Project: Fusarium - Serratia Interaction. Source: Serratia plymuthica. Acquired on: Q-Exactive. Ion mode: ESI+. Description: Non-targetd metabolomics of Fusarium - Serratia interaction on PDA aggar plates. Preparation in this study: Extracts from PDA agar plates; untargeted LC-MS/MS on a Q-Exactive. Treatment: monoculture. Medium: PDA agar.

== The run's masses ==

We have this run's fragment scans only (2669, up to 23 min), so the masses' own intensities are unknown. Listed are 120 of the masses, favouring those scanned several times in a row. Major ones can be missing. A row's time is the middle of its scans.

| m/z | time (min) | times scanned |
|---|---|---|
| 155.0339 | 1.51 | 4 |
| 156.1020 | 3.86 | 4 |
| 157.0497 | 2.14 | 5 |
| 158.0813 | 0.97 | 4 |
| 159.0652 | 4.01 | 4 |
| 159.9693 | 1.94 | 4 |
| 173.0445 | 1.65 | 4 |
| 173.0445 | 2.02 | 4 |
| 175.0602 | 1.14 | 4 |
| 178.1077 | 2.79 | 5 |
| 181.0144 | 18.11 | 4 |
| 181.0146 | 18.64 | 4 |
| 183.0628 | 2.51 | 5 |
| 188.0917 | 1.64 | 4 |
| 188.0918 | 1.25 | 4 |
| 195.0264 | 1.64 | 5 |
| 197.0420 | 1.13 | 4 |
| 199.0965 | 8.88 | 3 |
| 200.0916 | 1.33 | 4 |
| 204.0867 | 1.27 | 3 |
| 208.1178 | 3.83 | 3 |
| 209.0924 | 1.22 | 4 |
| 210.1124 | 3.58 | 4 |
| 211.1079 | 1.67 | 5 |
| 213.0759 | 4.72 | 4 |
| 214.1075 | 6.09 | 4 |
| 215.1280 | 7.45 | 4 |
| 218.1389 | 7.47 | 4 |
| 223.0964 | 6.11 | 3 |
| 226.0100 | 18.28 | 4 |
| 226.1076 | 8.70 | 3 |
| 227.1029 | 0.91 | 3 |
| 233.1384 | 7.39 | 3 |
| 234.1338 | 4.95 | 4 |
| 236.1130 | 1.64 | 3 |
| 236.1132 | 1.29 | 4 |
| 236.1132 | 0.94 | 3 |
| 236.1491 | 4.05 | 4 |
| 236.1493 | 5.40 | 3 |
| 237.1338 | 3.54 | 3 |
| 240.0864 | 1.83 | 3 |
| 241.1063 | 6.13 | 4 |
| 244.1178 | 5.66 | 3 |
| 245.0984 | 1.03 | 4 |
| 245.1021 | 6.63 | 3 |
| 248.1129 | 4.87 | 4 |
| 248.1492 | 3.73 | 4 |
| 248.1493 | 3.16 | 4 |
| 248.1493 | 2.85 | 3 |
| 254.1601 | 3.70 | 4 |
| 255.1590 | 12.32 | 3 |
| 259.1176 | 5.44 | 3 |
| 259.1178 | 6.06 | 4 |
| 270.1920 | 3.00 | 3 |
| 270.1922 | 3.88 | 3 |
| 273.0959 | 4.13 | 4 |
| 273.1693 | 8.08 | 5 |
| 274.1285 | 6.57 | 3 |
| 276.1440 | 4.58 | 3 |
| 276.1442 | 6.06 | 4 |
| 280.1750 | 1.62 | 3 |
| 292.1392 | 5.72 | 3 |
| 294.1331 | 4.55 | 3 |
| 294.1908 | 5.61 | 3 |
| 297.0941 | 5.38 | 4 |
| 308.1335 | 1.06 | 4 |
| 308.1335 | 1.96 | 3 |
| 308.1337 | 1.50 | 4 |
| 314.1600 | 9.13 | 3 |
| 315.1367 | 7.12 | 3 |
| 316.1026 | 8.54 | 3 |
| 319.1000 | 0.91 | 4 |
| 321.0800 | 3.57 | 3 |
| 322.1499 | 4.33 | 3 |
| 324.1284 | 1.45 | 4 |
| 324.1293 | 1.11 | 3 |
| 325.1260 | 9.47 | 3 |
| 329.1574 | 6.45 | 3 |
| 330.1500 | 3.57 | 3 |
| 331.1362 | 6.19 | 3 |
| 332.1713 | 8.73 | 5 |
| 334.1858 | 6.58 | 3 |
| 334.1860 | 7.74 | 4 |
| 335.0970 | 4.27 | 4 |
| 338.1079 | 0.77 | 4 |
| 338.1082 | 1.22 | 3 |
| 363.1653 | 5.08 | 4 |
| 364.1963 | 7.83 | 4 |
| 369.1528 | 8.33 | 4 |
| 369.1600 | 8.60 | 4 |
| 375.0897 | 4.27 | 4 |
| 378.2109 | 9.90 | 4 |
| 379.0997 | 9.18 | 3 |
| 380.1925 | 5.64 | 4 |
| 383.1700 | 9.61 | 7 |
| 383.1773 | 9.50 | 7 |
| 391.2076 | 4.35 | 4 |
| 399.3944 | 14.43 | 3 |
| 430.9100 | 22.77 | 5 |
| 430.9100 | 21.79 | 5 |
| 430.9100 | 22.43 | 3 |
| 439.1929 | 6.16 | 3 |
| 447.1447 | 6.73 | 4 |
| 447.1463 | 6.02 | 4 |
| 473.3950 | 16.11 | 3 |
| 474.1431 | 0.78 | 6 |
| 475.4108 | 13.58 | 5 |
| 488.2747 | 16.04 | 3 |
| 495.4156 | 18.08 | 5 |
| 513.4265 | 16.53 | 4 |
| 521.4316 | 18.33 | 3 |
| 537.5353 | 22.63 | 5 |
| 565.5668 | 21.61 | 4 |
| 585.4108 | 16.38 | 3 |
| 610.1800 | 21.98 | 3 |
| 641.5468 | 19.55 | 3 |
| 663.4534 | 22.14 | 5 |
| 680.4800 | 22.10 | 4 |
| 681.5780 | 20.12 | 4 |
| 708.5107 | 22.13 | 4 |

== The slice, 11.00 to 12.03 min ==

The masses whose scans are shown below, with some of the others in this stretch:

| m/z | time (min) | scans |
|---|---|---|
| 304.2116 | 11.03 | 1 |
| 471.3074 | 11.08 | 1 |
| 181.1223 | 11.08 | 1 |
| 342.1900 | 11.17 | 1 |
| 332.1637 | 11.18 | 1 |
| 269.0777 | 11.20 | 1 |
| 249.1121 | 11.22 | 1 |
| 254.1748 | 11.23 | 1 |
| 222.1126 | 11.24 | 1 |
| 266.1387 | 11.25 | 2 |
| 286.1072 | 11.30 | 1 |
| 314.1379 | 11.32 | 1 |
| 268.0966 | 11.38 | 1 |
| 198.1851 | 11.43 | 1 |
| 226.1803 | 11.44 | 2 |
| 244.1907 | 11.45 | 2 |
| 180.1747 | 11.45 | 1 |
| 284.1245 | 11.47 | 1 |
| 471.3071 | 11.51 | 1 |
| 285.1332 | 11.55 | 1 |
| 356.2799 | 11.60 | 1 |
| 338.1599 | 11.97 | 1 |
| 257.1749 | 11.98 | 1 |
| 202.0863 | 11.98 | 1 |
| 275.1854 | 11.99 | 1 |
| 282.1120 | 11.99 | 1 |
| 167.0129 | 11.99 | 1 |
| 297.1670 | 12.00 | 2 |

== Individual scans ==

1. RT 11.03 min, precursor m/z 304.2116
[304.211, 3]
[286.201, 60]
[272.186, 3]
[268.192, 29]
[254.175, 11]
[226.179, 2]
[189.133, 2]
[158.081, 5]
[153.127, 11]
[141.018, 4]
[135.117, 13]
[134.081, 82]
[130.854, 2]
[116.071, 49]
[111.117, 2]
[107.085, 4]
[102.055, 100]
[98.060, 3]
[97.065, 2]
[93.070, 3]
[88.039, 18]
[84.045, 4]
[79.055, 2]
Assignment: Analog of 3-hydroxypentanoyl homoserine (CCC(O)CC(=O)NC(CCO)C(=O)O); mass difference +84.0939, +C6H12. Ion C15H30NO5+, neutral C15H29NO5. The formula is firmer than the structure.
Annotated peaks:
  84.045 = C4H6NO+
  88.039 = C3H6NO2+
  98.060 = C5H8NO+
  102.055 = C4H8NO2+
  116.071 = C5H10NO2+
  134.081 = C5H12NO3+
  153.127 = C10H17O+
  158.081 = C7H12NO3+
  226.179 = C13H24NO2+
  254.175 = C14H24NO3+
  268.192 = C15H26NO3+
  272.186 = C14H26NO4+
  286.201 = C15H28NO4+
  304.211 = C15H30NO5+ (precursor)

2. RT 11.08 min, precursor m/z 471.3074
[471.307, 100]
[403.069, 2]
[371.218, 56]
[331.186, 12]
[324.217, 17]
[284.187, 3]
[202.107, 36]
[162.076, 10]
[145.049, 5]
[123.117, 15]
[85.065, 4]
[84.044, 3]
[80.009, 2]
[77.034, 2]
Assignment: Best ion formula, uncertain: C24H43N2O7+.
Annotated peaks:
  84.044 = C4H6NO+
  85.065 = C5H9O+
  123.117 = C9H15+
  145.049 = C6H9O4+
  162.076 = C6H12NO4+
  202.107 = C9H16NO4+
  324.217 = C18H30NO4+
  331.186 = C15H27N2O6+
  371.218 = C18H31N2O6+
  471.307 = C24H43N2O7+ (precursor)

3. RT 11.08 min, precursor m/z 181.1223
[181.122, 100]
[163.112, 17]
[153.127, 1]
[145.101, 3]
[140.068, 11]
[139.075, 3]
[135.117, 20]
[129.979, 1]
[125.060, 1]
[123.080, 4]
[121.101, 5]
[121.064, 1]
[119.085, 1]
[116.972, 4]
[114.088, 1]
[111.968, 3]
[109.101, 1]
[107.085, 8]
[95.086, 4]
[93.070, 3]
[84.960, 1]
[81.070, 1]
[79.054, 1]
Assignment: Likely Dihydroactinidiolide, CC1(C)CCCC2(C)OC(=O)C=C12 (C11H16O2, [M+H]+). Likely class: Benzofurans.
Ranked candidates for C11H16O2 [M+H]+:
  Dihydroactinidiolide, CC1(C)CCCC2(C)OC(=O)C=C12: 0.82
  not listed: 0.18
Annotated peaks:
  81.070 = C6H9+
  93.070 = C7H9+
  95.086 = C7H11+
  107.085 = C8H11+
  109.101 = C8H13+
  119.085 = C9H11+
  121.064 = C8H9O+
  121.101 = C9H13+
  123.080 = C8H11O+
  125.060 = C7H9O2+
  135.117 = C10H15+
  139.075 = C8H11O2+
  145.101 = C11H13+
  153.127 = C10H17O+
  163.112 = C11H15O+
  181.122 = C11H17O2+ (precursor)

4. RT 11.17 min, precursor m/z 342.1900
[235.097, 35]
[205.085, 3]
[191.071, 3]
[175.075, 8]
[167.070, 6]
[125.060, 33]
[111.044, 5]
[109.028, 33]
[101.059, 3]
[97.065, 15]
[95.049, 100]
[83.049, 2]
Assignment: Fragments with one fitting formula: 125.060 C7H9O2+, 97.065 C6H9O+, 95.049 C6H7O+. Candidate ion formulas, none certain: C17H28NO6+ 0.28.

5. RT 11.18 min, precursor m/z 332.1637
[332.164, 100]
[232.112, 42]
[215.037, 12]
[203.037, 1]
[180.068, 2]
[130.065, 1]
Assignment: Best ion formula, uncertain: C22H22NO2+. A better scan would help confirm this.
Annotated peaks:
  232.112 = C17H14N+
  332.164 = C22H22NO2+ (precursor)

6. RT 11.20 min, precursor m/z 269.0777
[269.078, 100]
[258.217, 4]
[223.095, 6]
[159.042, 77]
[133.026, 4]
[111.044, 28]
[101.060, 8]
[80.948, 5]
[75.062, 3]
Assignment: Fragments with one fitting formula: 111.044 C6H7O2+. Candidate ion formulas, none certain: C9H18O7P+ 0.09.

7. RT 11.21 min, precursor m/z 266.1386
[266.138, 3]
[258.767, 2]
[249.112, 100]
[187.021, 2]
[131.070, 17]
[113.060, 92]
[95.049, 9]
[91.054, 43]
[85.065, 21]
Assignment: C14H20NO4+; most likely C14H16O4 as [M+NH4]+. No structure assigned.
Annotated peaks:
  85.065 = C5H9O+
  91.054 = C7H7+
  95.049 = C6H7O+
  113.060 = C6H9O2+
  131.070 = C6H11O3+
  249.112 = C14H17O4+
  266.138 = C14H20NO4+ (precursor)

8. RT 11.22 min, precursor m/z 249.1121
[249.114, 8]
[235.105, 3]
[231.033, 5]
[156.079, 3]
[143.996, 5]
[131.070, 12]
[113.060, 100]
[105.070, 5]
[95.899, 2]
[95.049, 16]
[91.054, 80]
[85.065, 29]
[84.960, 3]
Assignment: Appears at about the same time as scan 7, and together they fit one molecule, C14H16O4, as [M+NH4]+ there and [M+H]+ here. So this ion is probably C14H17O4+.
Annotated peaks:
  85.065 = C5H9O+
  91.054 = C7H7+
  95.049 = C6H7O+
  105.070 = C8H9+
  113.060 = C6H9O2+
  131.070 = C6H11O3+
  249.114 = C14H17O4+ (precursor)

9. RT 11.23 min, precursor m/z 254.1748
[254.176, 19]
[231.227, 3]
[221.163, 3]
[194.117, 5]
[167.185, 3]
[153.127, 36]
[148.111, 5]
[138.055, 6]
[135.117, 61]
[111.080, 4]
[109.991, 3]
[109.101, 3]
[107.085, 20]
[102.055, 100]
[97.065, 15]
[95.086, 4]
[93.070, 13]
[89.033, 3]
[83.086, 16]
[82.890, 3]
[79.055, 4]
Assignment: A weak lead: FA 10:1 amide of homoserine lactone, C14H23NO3, [M+H]+.
Annotated peaks:
  79.055 = C6H7+
  83.086 = C6H11+
  93.070 = C7H9+
  95.086 = C7H11+
  97.065 = C6H9O+
  102.055 = C4H8NO2+
  107.085 = C8H11+
  135.117 = C10H15+
  138.055 = C7H8NO2+
  148.111 = C10H14N+
  153.127 = C10H17O+
  194.117 = C11H16NO2+
  254.176 = C14H24NO3+ (precursor)

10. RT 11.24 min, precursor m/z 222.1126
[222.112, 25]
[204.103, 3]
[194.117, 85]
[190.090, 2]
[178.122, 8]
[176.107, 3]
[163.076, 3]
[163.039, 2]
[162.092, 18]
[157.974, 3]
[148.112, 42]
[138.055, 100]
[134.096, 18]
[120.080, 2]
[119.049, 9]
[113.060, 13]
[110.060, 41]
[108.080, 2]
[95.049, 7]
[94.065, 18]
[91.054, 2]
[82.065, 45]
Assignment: C12H16NO3+; most likely C12H15NO3 as [M+H]+. No structure assigned.
Ranked candidates for C12H15NO3 [M+H]+:
  CCC(C)C1C(=O)OCc2ccc(C=O)n21: 0.24
  Cc1ccc(C=O)n1C1C(=O)OC(C)C1C (in silico): 0.03
  not listed: 0.73
Annotated peaks:
  82.065 = C5H8N+
  94.065 = C6H8N+
  95.049 = C6H7O+
  110.060 = C6H8NO+
  113.060 = C6H9O2+
  119.049 = C8H7O+
  134.096 = C9H12N+
  138.055 = C7H8NO2+
  148.112 = C10H14N+
  162.092 = C10H12NO+
  178.122 = C11H16NO+
  194.117 = C11H16NO2+
  222.112 = C12H16NO3+ (precursor)

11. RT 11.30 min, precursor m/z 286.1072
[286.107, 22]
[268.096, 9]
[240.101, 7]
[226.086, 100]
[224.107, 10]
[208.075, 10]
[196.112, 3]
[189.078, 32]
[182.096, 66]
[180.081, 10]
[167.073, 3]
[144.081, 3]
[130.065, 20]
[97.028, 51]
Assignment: C16H16NO4+; most likely C16H15NO4 as [M+H]+. No structure assigned.
Annotated peaks:
  97.028 = C5H5O2+
  130.065 = C9H8N+
  180.081 = C13H10N+
  182.096 = C13H12N+
  189.078 = C11H11NO2+•
  208.075 = C14H10NO+
  224.107 = C15H14NO+
  226.086 = C14H12NO2+
  240.101 = C15H14NO2+
  268.096 = C16H14NO3+
  286.107 = C16H16NO4+ (precursor)

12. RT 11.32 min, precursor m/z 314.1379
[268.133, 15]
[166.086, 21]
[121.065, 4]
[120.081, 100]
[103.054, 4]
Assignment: C18H20NO4+; most likely C18H19NO4 as [M+H]+. No structure assigned. Likely class: Carboxylic acids and derivatives.
Ranked candidates for C18H19NO4 [M+H]+:
  O=C(NC(Cc1ccccc1)C(=O)O)C(O)Cc1ccccc1 (in silico): 0.14
  O=C(O)C(Cc1ccccc1)NC1OC(=O)C2C3C=CC(C3)C12: 0.05
  not listed: 0.81
Annotated peaks:
  120.081 = C8H10N+
  121.065 = C8H9O+
  166.086 = C9H12NO2+
  268.133 = C17H18NO2+

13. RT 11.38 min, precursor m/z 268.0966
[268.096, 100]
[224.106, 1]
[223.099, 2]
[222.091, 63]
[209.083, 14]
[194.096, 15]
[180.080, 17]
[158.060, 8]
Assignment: Ion formula C16H14NO3+; adduct and structure open. Possibly formed in the source.
Annotated peaks:
  158.060 = C10H8NO+
  180.080 = C13H10N+
  194.096 = C14H12N+
  209.083 = C14H11NO+•
  222.091 = C15H12NO+
  268.096 = C16H14NO3+ (precursor)

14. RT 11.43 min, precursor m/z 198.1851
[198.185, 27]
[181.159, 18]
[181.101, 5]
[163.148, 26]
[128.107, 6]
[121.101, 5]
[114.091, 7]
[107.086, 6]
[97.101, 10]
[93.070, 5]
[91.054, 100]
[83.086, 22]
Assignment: Ion formula C12H24NO+; adduct and structure open.
Annotated peaks:
  83.086 = C6H11+
  91.054 = C7H7+
  93.070 = C7H9+
  97.101 = C7H13+
  107.086 = C8H11+
  114.091 = C6H12NO+
  121.101 = C9H13+
  128.107 = C7H14NO+
  163.148 = C12H19+
  181.159 = C12H21O+
  198.185 = C12H24NO+ (precursor)

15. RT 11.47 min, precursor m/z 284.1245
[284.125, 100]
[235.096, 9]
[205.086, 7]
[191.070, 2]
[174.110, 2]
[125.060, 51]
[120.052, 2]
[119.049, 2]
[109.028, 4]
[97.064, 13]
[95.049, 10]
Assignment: Candidate ion formulas, none certain: C12H18N3O5+ 0.88. If right, neutral C12H17N3O5, [M+H]+. Assuming C12H18N3O5+: peaks explained: 191.070 C11H11O3+, 125.060 C7H9O2+, 119.049 C8H7O+, 109.028 C6H5O2+, 97.064 C6H9O+, 95.049 C6H7O+.

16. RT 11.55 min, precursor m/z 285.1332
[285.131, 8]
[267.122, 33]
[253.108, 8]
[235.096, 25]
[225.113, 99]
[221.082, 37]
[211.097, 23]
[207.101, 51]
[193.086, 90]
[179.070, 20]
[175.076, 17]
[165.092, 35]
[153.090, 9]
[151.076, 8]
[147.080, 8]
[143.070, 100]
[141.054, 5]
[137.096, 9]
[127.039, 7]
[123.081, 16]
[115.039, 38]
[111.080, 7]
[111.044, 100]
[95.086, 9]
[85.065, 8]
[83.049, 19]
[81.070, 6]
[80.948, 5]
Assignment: Ion formula C14H21O6+; adduct and structure open.
Annotated peaks:
  81.070 = C6H9+
  83.049 = C5H7O+
  85.065 = C5H9O+
  95.086 = C7H11+
  111.044 = C6H7O2+
  111.080 = C7H11O+
  115.039 = C5H7O3+
  123.081 = C8H11O+
  127.039 = C6H7O3+
  137.096 = C9H13O+
  141.054 = C7H9O3+
  143.070 = C7H11O3+
  147.080 = C10H11O+
  151.076 = C9H11O2+
  153.090 = C9H13O2+
  165.092 = C10H13O2+
  175.076 = C11H11O2+
  179.070 = C10H11O3+
  193.086 = C11H13O3+
  207.101 = C12H15O3+
  211.097 = C11H15O4+
  221.082 = C12H13O4+
  225.113 = C12H17O4+
  235.096 = C13H15O4+
  253.108 = C13H17O5+
  267.122 = C14H19O5+
  285.131 = C14H21O6+ (precursor)

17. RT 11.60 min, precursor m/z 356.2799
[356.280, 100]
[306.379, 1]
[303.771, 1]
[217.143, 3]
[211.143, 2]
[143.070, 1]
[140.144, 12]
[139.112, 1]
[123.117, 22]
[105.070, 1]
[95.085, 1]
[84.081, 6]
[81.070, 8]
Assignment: Ion formula C20H38NO4+; adduct and structure open. Likely class: Fatty Acyls.
Annotated peaks:
  81.070 = C6H9+
  84.081 = C5H10N+
  95.085 = C7H11+
  123.117 = C9H15+
  139.112 = C9H15O+
  140.144 = C9H18N+
  143.070 = C7H11O3+
  217.143 = C11H21O4+
  356.280 = C20H38NO4+ (precursor)

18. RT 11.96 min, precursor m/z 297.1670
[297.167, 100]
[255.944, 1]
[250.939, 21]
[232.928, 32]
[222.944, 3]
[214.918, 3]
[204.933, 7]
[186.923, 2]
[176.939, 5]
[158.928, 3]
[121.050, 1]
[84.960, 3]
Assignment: Ion formula C14H26NaO5+; adduct and structure open. This ion alone may not settle the call.

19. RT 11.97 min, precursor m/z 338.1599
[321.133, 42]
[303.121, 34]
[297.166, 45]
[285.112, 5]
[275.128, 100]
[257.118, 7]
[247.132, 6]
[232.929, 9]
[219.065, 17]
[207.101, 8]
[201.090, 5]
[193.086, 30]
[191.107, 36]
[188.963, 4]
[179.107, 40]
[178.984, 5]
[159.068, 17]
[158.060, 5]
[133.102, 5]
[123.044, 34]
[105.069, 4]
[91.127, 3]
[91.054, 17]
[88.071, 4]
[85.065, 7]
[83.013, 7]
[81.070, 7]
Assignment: C17H24NO6+; most likely C17H20O6 as [M+NH4]+. No structure assigned.
Annotated peaks:
  81.070 = C6H9+
  83.013 = C4H3O2+
  85.065 = C5H9O+
  91.054 = C7H7+
  105.069 = C8H9+
  123.044 = C7H7O2+
  133.102 = C10H13+
  158.060 = C10H8NO+
  159.068 = C10H9NO+•
  179.107 = C11H15O2+
  191.107 = C12H15O2+
  193.086 = C11H13O3+
  201.090 = C13H13O2+
  207.101 = C12H15O3+
  219.065 = C12H11O4+
  247.132 = C15H19O3+
  257.118 = C16H17O3+
  275.128 = C16H19O4+
  285.112 = C17H17O4+
  303.121 = C17H19O5+
  321.133 = C17H21O6+

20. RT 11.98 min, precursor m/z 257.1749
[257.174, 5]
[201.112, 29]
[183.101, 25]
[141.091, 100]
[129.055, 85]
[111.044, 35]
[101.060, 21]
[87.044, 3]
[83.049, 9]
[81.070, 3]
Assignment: C14H25O4+; most likely C14H24O4 as [M+H]+. No structure assigned. Likely class: Fatty Acyls.
Annotated peaks:
  83.049 = C5H7O+
  101.060 = C5H9O2+
  111.044 = C6H7O2+
  129.055 = C6H9O3+
  141.091 = C8H13O2+
  183.101 = C10H15O3+
  201.112 = C10H17O4+
  257.174 = C14H25O4+ (precursor)

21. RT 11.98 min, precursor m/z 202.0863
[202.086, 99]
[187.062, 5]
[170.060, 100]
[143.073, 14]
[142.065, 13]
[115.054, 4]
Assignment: Ion formula C12H12NO2+; adduct and structure open.
Annotated peaks:
  115.054 = C9H7+
  142.065 = C10H8N+
  143.073 = C10H9N+•
  170.060 = C11H8NO+
  202.086 = C12H12NO2+ (precursor)

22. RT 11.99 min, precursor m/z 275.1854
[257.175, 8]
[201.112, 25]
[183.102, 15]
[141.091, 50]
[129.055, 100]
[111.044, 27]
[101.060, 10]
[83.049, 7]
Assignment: C14H27O5+; most likely C14H26O5 as [M+H]+. No structure assigned. Likely class: Fatty Acyls.
Annotated peaks:
  83.049 = C5H7O+
  101.060 = C5H9O2+
  111.044 = C6H7O2+
  129.055 = C6H9O3+
  141.091 = C8H13O2+
  201.112 = C10H17O4+
  257.175 = C14H25O4+

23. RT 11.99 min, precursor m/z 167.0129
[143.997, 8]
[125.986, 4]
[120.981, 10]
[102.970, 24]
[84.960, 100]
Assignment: Likely inorganic or metal-containing ion.

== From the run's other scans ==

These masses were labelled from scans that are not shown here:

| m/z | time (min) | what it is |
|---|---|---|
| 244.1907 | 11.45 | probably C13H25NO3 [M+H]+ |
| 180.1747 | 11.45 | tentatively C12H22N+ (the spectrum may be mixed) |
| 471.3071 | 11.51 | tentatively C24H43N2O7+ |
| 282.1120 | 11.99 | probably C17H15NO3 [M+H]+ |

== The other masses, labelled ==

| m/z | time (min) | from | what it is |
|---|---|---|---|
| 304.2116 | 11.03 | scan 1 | C15H30NO5+ |
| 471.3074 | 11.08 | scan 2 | tentatively C24H43N2O7+ |
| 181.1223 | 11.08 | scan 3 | likely Dihydroactinidiolide, C11H16O2 [M+H]+ |
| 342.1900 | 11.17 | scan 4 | no label |
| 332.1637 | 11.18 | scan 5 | tentatively C22H22NO2+ |
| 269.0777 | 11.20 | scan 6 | no label |
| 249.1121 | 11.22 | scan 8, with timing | probably [M+H]+ of the molecule that gives 266.1387 (C14H16O4) |
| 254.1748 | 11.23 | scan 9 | tentatively FA 10:1 amide of homoserine lactone, C14H23NO3 [M+H]+ |
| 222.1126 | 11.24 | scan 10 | probably C12H15NO3 [M+H]+ |
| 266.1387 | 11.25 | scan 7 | probably C14H16O4 [M+NH4]+ |
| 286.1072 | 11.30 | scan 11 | probably C16H15NO4 [M+H]+ |
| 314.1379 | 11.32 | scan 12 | probably C18H19NO4 [M+H]+ |
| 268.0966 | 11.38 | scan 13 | C16H14NO3+ |
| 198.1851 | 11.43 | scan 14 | C12H24NO+ |
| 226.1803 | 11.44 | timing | probably [M+H-H2O]+ of the molecule that gives 244.1907 (C13H25NO3) |
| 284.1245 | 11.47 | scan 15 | no label |
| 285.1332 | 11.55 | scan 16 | C14H21O6+ |
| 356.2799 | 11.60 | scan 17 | C20H38NO4+ |
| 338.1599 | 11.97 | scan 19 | probably C17H20O6 [M+NH4]+ |
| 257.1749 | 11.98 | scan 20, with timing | probably [M+H-H2O]+ of the molecule that gives 275.1854 (C14H26O5) |
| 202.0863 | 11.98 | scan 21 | C12H12NO2+ |
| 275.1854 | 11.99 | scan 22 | probably C14H26O5 [M+H]+ |
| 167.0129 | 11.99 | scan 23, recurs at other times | probably an inorganic or metal-containing ion (perhaps background, or a peak's tail) |
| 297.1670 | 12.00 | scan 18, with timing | probably [M+Na]+ of the molecule that gives 275.1854 (C14H26O5) |

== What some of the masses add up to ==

- At 11.25 min, 2 masses probably come from one molecule, C14H16O4: 266.1387 [M+NH4]+ and 249.1121 [M+H]+.
- At 11.45 min, 2 masses probably come from one molecule, C13H25NO3: 244.1907 [M+H]+ and 226.1803 [M+H-H2O]+.
- At 11.99 min, 3 masses probably come from one molecule, C14H26O5: 275.1854 [M+H]+, 297.1670 [M+Na]+ and 257.1749 [M+H-H2O]+.